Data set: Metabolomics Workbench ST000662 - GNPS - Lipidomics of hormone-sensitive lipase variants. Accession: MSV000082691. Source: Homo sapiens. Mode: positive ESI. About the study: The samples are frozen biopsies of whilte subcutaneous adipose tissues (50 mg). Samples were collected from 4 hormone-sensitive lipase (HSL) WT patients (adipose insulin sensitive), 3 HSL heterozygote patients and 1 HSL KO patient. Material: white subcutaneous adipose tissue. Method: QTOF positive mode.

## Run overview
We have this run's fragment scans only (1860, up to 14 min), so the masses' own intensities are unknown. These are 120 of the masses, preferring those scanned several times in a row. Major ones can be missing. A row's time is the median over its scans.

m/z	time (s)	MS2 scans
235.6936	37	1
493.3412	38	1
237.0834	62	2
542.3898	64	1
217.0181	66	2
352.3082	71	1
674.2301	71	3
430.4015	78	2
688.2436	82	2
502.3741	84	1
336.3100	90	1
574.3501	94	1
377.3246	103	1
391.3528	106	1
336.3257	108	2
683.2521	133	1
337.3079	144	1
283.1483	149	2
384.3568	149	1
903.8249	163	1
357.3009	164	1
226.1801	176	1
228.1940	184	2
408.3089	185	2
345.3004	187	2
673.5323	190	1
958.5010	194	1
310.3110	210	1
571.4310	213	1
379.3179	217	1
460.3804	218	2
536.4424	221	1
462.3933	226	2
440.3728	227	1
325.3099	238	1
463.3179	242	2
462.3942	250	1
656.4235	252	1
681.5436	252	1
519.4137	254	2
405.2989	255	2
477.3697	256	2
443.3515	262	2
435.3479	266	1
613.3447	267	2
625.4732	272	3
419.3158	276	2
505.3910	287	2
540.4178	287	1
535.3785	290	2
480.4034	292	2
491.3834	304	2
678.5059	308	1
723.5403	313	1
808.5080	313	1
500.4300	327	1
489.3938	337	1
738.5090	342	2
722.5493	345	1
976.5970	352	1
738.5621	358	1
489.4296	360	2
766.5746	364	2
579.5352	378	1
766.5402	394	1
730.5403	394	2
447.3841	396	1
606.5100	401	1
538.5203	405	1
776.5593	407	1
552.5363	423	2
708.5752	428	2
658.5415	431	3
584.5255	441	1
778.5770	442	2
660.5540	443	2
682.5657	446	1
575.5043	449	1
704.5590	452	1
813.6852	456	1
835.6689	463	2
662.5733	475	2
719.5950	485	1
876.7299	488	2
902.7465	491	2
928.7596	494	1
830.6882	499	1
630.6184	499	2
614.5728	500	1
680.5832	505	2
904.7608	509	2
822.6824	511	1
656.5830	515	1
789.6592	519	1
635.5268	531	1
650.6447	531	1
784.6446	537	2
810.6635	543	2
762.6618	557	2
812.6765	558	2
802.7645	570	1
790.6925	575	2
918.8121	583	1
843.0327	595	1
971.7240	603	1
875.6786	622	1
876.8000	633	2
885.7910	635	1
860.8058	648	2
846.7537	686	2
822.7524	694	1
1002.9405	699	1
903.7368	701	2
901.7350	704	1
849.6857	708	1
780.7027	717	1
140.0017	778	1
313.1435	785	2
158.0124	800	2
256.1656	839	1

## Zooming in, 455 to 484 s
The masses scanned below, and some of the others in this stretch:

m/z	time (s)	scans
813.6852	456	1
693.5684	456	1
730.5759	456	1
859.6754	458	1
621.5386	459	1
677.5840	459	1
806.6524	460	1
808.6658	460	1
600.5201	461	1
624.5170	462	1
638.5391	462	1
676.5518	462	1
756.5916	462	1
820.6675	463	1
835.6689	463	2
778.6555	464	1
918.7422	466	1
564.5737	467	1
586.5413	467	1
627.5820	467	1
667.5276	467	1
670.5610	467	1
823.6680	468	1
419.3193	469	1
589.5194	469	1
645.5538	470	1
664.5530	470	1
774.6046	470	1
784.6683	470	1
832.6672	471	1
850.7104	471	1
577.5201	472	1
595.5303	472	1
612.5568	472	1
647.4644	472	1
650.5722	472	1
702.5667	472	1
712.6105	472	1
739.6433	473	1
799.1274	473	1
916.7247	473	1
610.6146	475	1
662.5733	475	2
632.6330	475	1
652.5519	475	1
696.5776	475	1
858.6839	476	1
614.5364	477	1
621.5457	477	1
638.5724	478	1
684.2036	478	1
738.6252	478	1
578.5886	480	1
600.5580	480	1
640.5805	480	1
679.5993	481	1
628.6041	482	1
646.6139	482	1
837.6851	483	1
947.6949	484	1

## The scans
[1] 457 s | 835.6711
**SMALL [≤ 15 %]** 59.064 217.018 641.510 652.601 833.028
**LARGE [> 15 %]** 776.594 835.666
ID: Lipid SM 42:2;O2 (C47H93N2O6P, [M+Na]+); chains and positions are not fixed. (p = 0.94).
Peak assignments: 835.666 precursor; 776.594 C44H84NNaO6P+ loss of C3H9N

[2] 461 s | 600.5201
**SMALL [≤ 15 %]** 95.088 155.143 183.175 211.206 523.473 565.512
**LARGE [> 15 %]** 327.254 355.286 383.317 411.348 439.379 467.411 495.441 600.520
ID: [M+NH4]+ of TG 32:0, C35H66O6 (rule-based lipid annotation).
Peak assignments: 600.520 precursor; 523.473 C33H63O4+ loss of C2H7NO2; 495.441 C31H59O4+ loss of C4H11NO2; 467.411 C29H55O4+ loss of C6H15NO2; 439.379 C27H51O4+ loss of C8H19NO2; 411.348 C25H47O4+ loss of C10H23NO2; 383.317 C23H43O4+; 355.286 C21H39O4+; 327.254 C19H35O4+; 211.206 C14H27O+

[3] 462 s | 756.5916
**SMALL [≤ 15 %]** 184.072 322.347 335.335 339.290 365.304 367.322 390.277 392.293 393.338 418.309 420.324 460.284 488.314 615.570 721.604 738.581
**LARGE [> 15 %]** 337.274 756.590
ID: Likely formula C43H82NO7P ([M+H]+, ion C43H83NO7P+). (p = 0.99). Likely class: Glycerophospholipids.
Peak assignments: 756.590 precursor; 738.581 C43H81NO6P+ loss of H2O; 615.570 C41H75O3+ loss of C2H8NO4P; 460.284 C23H43NO6P+; 420.324 C22H47NO4P+; 418.309 C22H45NO4P+; 393.338 C25H45O3+; 392.293 C20H43NO4P+; 390.277 C20H41NO4P+; 367.322 C23H43O3+; 365.304 C23H41O3+; 339.290 C21H39O3+; 337.274 C21H37O3+; 322.347 C22H44N+

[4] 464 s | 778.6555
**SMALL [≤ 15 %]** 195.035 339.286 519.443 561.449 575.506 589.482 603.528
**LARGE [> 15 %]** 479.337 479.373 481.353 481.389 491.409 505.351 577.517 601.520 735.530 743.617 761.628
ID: Neutral losses: NH3 to 761.628, H2O + NH3 to 743.617.

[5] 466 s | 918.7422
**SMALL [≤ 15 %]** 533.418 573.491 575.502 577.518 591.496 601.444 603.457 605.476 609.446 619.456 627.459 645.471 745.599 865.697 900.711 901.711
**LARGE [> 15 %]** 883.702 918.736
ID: Ion formula probably C55H100NO9+.
Peak assignments: 918.736 precursor; 901.711 C55H97O9+ loss of NH3; 883.702 C55H95O8+ loss of H2O + NH3; 865.697 C55H93O7+ loss of 2 H2O + NH3; 745.599 C46H81O7+ loss of C9H19NO2; 645.471 C39H65O7+; 619.456 C37H63O7+; 605.476 C37H65O6+; 577.518 C37H69O4+; 575.502 C37H67O4+; 573.491 C37H65O4+

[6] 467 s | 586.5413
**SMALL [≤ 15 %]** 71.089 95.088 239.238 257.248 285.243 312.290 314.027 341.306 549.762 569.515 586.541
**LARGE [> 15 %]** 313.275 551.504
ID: Lipid: DG 16:0_16:0 (C35H68O5, [M+NH4]+).
Peak assignments: 586.541 precursor; 569.515 C35H69O5+ loss of NH3; 551.504 C35H67O4+ loss of H2O + NH3; 341.306 C21H41O3+; 313.275 C19H37O3+; 285.243 C17H33O3+; 257.248 C16H33O2+; 239.238 C16H31O+

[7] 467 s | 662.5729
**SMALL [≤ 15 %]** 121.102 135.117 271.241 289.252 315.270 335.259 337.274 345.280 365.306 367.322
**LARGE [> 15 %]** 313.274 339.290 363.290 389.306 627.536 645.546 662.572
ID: diacylglycerol; DG 38:4; C41H72O5; [M+NH4]+.
Peak assignments: 662.572 precursor; 645.546 C41H73O5+ loss of NH3; 627.536 C41H71O4+ loss of H2O + NH3; 389.306 C25H41O3+; 367.322 C23H43O3+; 365.306 C23H41O3+; 363.290 C23H39O3+; 339.290 C21H39O3+; 337.274 C21H37O3+; 335.259 C21H35O3+; 315.270 C22H35O+; 313.274 C19H37O3+; 289.252 C20H33O+

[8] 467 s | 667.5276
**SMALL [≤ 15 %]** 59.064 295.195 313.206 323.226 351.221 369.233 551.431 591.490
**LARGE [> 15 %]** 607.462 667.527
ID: Composition C41H72NaO5+; not identified further. This ion alone may not settle the call.

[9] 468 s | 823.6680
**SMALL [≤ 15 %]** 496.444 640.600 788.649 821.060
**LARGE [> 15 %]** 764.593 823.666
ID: Lipid SM 41:1;O2 (C46H93N2O6P, [M+Na]+); chains and positions are not fixed. (p = 0.93).
Peak assignments: 823.666 precursor; 764.593 C43H84NNaO6P+ loss of C3H9N; 640.600 C41H79NNaO2+ loss of C5H14NO4P

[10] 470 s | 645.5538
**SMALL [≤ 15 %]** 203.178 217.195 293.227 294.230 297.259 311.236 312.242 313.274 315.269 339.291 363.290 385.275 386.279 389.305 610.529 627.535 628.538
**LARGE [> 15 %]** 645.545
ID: Unassigned.

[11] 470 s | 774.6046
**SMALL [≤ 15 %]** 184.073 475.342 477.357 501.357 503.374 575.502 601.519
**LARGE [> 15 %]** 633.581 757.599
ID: Level 4: C43H85NO8P+.
Peak assignments: 633.581 C41H77O4+ loss of C2H8NO4P; 575.502 C37H67O4+; 501.357 C24H54O8P+; 184.073 C5H15NO4P+

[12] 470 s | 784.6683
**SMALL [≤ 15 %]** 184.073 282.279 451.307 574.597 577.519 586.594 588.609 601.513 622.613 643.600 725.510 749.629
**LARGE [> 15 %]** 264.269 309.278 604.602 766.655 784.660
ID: [M+H]+ of C46H89NO8. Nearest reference: HexCer 18:1;O2/22:0; the fit is partial. Class: hexosylceramide.
Peak assignments: 784.660 precursor; 766.655 C46H88NO7+ loss of H2O; 604.602 C40H78NO2+ loss of C6H12O6; 282.279 C18H36NO+; 264.269 C18H34N+

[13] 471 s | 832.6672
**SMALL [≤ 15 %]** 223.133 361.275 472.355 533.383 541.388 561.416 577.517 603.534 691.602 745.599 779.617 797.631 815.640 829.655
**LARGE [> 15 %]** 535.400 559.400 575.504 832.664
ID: Ion formula probably C50H90NO8+. (p = 0.68).
Peak assignments: 832.664 precursor; 815.640 C50H87O8+ loss of NH3; 797.631 C50H85O7+ loss of H2O + NH3; 691.602 C47H79O3+; 603.534 C39H71O4+; 575.504 C37H67O4+; 561.416 C34H57O6+; 559.400 C34H55O6+; 535.400 C32H55O6+; 533.383 C32H53O6+; 361.275 C23H37O3+; 223.133 C13H19O3+

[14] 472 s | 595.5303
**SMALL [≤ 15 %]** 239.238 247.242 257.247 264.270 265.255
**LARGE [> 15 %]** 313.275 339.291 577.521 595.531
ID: Ion formula probably C37H71O5+.
Peak assignments: 595.531 precursor; 577.521 C37H69O4+ loss of H2O; 339.291 C21H39O3+; 313.275 C19H37O3+; 265.255 C18H33O+; 239.238 C16H31O+

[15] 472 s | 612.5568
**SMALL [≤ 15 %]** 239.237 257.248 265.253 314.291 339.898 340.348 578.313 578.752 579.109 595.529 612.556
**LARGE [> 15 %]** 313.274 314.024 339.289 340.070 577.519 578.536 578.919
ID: DG 16:0_18:1, C37H70O5, [M+NH4]+; diacylglycerol by its class-specific fragments.
Peak assignments: 612.556 precursor; 595.529 C37H71O5+ loss of NH3; 577.519 C37H69O4+ loss of H2O + NH3; 339.289 C21H39O3+; 313.274 C19H37O3+; 265.253 C18H33O+; 257.248 C16H33O2+; 239.237 C16H31O+

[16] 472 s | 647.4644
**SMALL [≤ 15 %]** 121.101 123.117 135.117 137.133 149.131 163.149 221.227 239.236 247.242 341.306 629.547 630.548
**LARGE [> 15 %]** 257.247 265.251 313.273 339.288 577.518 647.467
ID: Ion formula probably C35H68O8P+.

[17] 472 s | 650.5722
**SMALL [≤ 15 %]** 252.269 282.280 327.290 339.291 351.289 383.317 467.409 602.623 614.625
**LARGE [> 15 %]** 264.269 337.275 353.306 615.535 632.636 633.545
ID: Composition C40H76NO5+; not identified further. (p = 1.00).
Peak assignments: 633.545 C40H73O5+ loss of NH3; 615.535 C40H71O4+ loss of H2O + NH3; 467.409 C29H55O4+ loss of C11H21NO; 353.306 C22H41O3+; 351.289 C22H39O3+; 339.291 C21H39O3+; 337.275 C21H37O3+; 282.280 C18H36NO+; 264.269 C18H34N+; 252.269 C17H34N+

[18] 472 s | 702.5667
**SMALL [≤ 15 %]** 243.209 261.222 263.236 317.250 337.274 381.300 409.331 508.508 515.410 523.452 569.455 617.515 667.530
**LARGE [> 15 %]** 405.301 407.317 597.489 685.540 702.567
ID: Likely formula C43H72O6 ([M+NH4]+, ion C43H76NO6+). (p = 0.98). Likely class: Glycerolipids.
Peak assignments: 702.567 precursor; 685.540 C43H73O6+ loss of NH3; 667.530 C43H71O5+ loss of H2O + NH3; 597.489 C39H65O4+ loss of C4H11NO2; 515.410 C33H55O4+ loss of C10H21NO2; 508.508 C33H66NO2+ loss of C10H10O4; 409.331 C25H45O4+; 407.317 C25H43O4+; 405.301 C25H41O4+; 261.222 C18H29O+

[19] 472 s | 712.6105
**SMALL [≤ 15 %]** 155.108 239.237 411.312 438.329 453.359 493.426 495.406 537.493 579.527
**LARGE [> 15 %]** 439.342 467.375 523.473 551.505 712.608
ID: Ion formula probably C42H82NO7+.
Peak assignments: 712.608 precursor; 551.505 C35H67O4+ loss of C7H15NO3; 523.473 C33H63O4+ loss of C9H19NO3; 495.406 C30H55O5+; 467.375 C28H51O5+; 453.359 C27H49O5+; 439.342 C26H47O5+; 411.312 C24H43O5+

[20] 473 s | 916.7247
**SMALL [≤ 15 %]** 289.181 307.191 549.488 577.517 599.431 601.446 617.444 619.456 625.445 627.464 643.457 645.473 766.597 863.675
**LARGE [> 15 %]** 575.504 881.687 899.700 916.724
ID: Ion formula probably C55H98NO9+.
Peak assignments: 916.724 precursor; 899.700 C55H95O9+ loss of NH3; 881.687 C55H93O8+ loss of H2O + NH3; 863.675 C55H91O7+ loss of 2 H2O + NH3; 645.473 C39H65O7+; 643.457 C39H63O7+; 627.464 C39H63O6+; 619.456 C37H63O7+; 617.444 C37H61O7+; 601.446 C37H61O6+; 599.431 C37H59O6+; 575.504 C37H67O4+; 549.488 C35H65O4+; 307.191 C18H27O4+; 289.181 C18H25O3+

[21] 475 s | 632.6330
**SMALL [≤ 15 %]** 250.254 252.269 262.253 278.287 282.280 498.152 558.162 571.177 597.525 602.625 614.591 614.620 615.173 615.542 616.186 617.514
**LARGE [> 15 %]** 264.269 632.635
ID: Level 4: C42H82NO2+.
Peak assignments: 632.635 precursor; 602.625 C41H80NO+ loss of CH2O; 282.280 C18H36NO+; 264.269 C18H34N+; 262.253 C18H32N+; 252.269 C17H34N+

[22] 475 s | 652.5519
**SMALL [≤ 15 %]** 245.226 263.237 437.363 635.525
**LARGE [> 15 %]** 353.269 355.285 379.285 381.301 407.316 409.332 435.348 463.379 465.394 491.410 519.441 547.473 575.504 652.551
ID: Lipid: TG 36:2 (C39H70O6, [M+NH4]+).
Peak assignments: 652.551 precursor; 635.525 C39H71O6+ loss of NH3; 575.504 C37H67O4+ loss of C2H7NO2; 547.473 C35H63O4+ loss of C4H11NO2; 519.441 C33H59O4+ loss of C6H15NO2; 491.410 C31H55O4+ loss of C8H19NO2; 465.394 C29H53O4+ loss of C10H21NO2; 463.379 C29H51O4+ loss of C10H23NO2; 437.363 C27H49O4+; 435.348 C27H47O4+; 409.332 C25H45O4+; 407.316 C25H43O4+; 381.301 C23H41O4+; 379.285 C23H39O4+; 355.285 C21H39O4+; 353.269 C21H37O4+; 263.237 C18H31O+; 245.226 C18H29+

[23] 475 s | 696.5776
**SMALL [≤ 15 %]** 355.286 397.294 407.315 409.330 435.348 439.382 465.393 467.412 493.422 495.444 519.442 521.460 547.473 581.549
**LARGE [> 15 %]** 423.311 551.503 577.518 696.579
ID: Ion formula probably C41H78NO7+. (p = 0.54).
Peak assignments: 696.579 precursor; 581.549 C37H73O4+ loss of C4H5NO3; 577.518 C37H69O4+ loss of C4H9NO3; 551.503 C35H67O4+ loss of C6H11NO3; 547.473 C35H63O4+ loss of C6H15NO3; 521.460 C33H61O4+ loss of C8H17NO3; 519.442 C33H59O4+ loss of C8H19NO3; 495.444 C31H59O4+; 467.412 C29H55O4+; 465.393 C29H53O4+; 439.382 C27H51O4+; 435.348 C27H47O4+; 423.311 C25H43O5+; 409.330 C25H45O4+; 407.315 C25H43O4+; 397.294 C23H41O5+; 355.286 C21H39O4+

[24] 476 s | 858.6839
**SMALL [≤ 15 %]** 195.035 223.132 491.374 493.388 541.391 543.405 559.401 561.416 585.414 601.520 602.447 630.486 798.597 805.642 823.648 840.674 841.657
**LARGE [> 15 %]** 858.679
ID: Ion formula probably C52H92NO8+.
Peak assignments: 858.679 precursor; 841.657 C52H89O8+ loss of NH3; 840.674 C52H90NO7+ loss of H2O; 823.648 C52H87O7+ loss of H2O + NH3; 602.447 C36H60NO6+; 601.520 C39H69O4+; 585.414 C36H57O6+; 561.416 C34H57O6+; 559.401 C34H55O6+; 543.405 C34H55O5+; 541.391 C34H53O5+; 493.388 C30H53O5+; 491.374 C30H51O5+; 223.132 C13H19O3+

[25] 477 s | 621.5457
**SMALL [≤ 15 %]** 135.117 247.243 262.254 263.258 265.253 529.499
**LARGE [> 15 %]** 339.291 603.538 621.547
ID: Composition C39H73O5+; not identified further. (p = 1.00). Likely class: Glycerolipids.
Peak assignments: 621.547 precursor; 603.538 C39H71O4+ loss of H2O; 529.499 C36H65O2+ loss of C3H8O3; 339.291 C21H39O3+; 265.253 C18H33O+

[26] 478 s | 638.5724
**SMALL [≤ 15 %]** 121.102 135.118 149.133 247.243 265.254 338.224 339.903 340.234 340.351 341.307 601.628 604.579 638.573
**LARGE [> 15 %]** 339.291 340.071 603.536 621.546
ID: Lipid: DG 18:1_18:1 (C39H72O5, [M+NH4]+). Double-bond positions are not determined.
Peak assignments: 638.573 precursor; 621.546 C39H73O5+ loss of NH3; 603.536 C39H71O4+ loss of H2O + NH3; 339.291 C21H39O3+; 265.254 C18H33O+; 247.243 C18H31+; 135.118 C10H15+

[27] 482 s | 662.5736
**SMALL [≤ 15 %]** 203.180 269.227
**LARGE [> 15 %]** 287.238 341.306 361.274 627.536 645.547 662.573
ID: Lipid: DG 18:0_20:4 (C41H72O5, [M+NH4]+).
Peak assignments: 662.573 precursor; 645.547 C41H73O5+ loss of NH3; 627.536 C41H71O4+ loss of H2O + NH3; 361.274 C23H37O3+; 341.306 C21H41O3+; 287.238 C20H31O+; 269.227 C20H29+; 203.180 C15H23+

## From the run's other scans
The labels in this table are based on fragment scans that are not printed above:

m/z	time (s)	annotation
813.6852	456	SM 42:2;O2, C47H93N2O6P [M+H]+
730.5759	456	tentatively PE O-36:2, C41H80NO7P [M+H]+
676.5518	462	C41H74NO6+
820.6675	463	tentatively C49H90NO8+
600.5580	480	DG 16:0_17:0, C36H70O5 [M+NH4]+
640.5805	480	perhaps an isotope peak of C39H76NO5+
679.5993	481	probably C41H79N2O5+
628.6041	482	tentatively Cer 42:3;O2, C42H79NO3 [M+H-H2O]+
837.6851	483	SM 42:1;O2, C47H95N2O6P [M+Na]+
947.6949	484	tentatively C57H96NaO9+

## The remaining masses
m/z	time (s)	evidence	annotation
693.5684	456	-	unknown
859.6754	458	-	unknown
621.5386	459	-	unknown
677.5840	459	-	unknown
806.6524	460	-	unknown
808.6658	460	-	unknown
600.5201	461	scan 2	TG 32:0, C35H66O6 [M+NH4]+
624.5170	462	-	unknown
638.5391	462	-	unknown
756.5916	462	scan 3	probably C43H82NO7P [M+H]+
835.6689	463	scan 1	SM 42:2;O2, C47H93N2O6P [M+Na]+
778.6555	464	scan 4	unknown
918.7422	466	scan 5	tentatively C55H100NO9+
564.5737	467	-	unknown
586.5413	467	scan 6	DG 16:0_16:0, C35H68O5 [M+NH4]+
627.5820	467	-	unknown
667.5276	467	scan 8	probably C41H72NaO5+
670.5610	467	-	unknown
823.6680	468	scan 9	SM 41:1;O2, C46H93N2O6P [M+Na]+
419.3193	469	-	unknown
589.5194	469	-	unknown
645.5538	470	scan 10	unknown
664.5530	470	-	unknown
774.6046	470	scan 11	C43H85NO8P+
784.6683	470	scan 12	tentatively HexCer 18:1;O2/22:0 or an isomer, C46H89NO8 [M+H]+
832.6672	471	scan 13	tentatively C50H90NO8+
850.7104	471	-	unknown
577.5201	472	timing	probably [M+H-H2O]+ of the molecule that gives 612.5568 (DG 16:0_18:1)
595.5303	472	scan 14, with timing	probably [M+H]+ of the molecule that gives 612.5568 (DG 16:0_18:1)
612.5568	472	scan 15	DG 16:0_18:1, C37H70O5 [M+NH4]+
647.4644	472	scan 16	tentatively C35H68O8P+
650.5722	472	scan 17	C40H76NO5+
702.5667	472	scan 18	probably C43H72O6 [M+NH4]+
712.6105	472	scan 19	tentatively C42H82NO7+
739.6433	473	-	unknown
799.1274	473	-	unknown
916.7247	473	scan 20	tentatively C55H98NO9+
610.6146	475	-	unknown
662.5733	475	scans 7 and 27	DG 38:4, C41H72O5 [M+NH4]+
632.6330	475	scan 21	C42H82NO2+
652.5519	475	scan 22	TG 36:2, C39H70O6 [M+NH4]+
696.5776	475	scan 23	tentatively C41H78NO7+
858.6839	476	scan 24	tentatively C52H92NO8+
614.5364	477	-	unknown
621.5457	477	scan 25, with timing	probably [M+H]+ of the molecule that gives 638.5724 (DG 18:1_18:1)
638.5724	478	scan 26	DG 18:1_18:1, C39H72O5 [M+NH4]+
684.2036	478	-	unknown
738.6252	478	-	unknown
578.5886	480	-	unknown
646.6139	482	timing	probably [M+H]+ of the molecule that gives 628.6041 (tentatively Cer 42:3;O2)

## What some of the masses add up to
- At 472 s, 3 masses probably come from one molecule, DG 16:0_18:1 (C37H70O5): 612.5568 [M+NH4]+, 595.5303 [M+H]+ and 577.5201 [M+H-H2O]+.
- At 478 s, 2 masses probably come from one molecule, DG 18:1_18:1 (C39H72O5): 638.5724 [M+NH4]+ and 621.5457 [M+H]+.
- At 482 s, 2 masses probably come from one molecule, tentatively Cer 42:3;O2 (C42H79NO3): 628.6041 [M+H-H2O]+ and 646.6139 [M+H]+.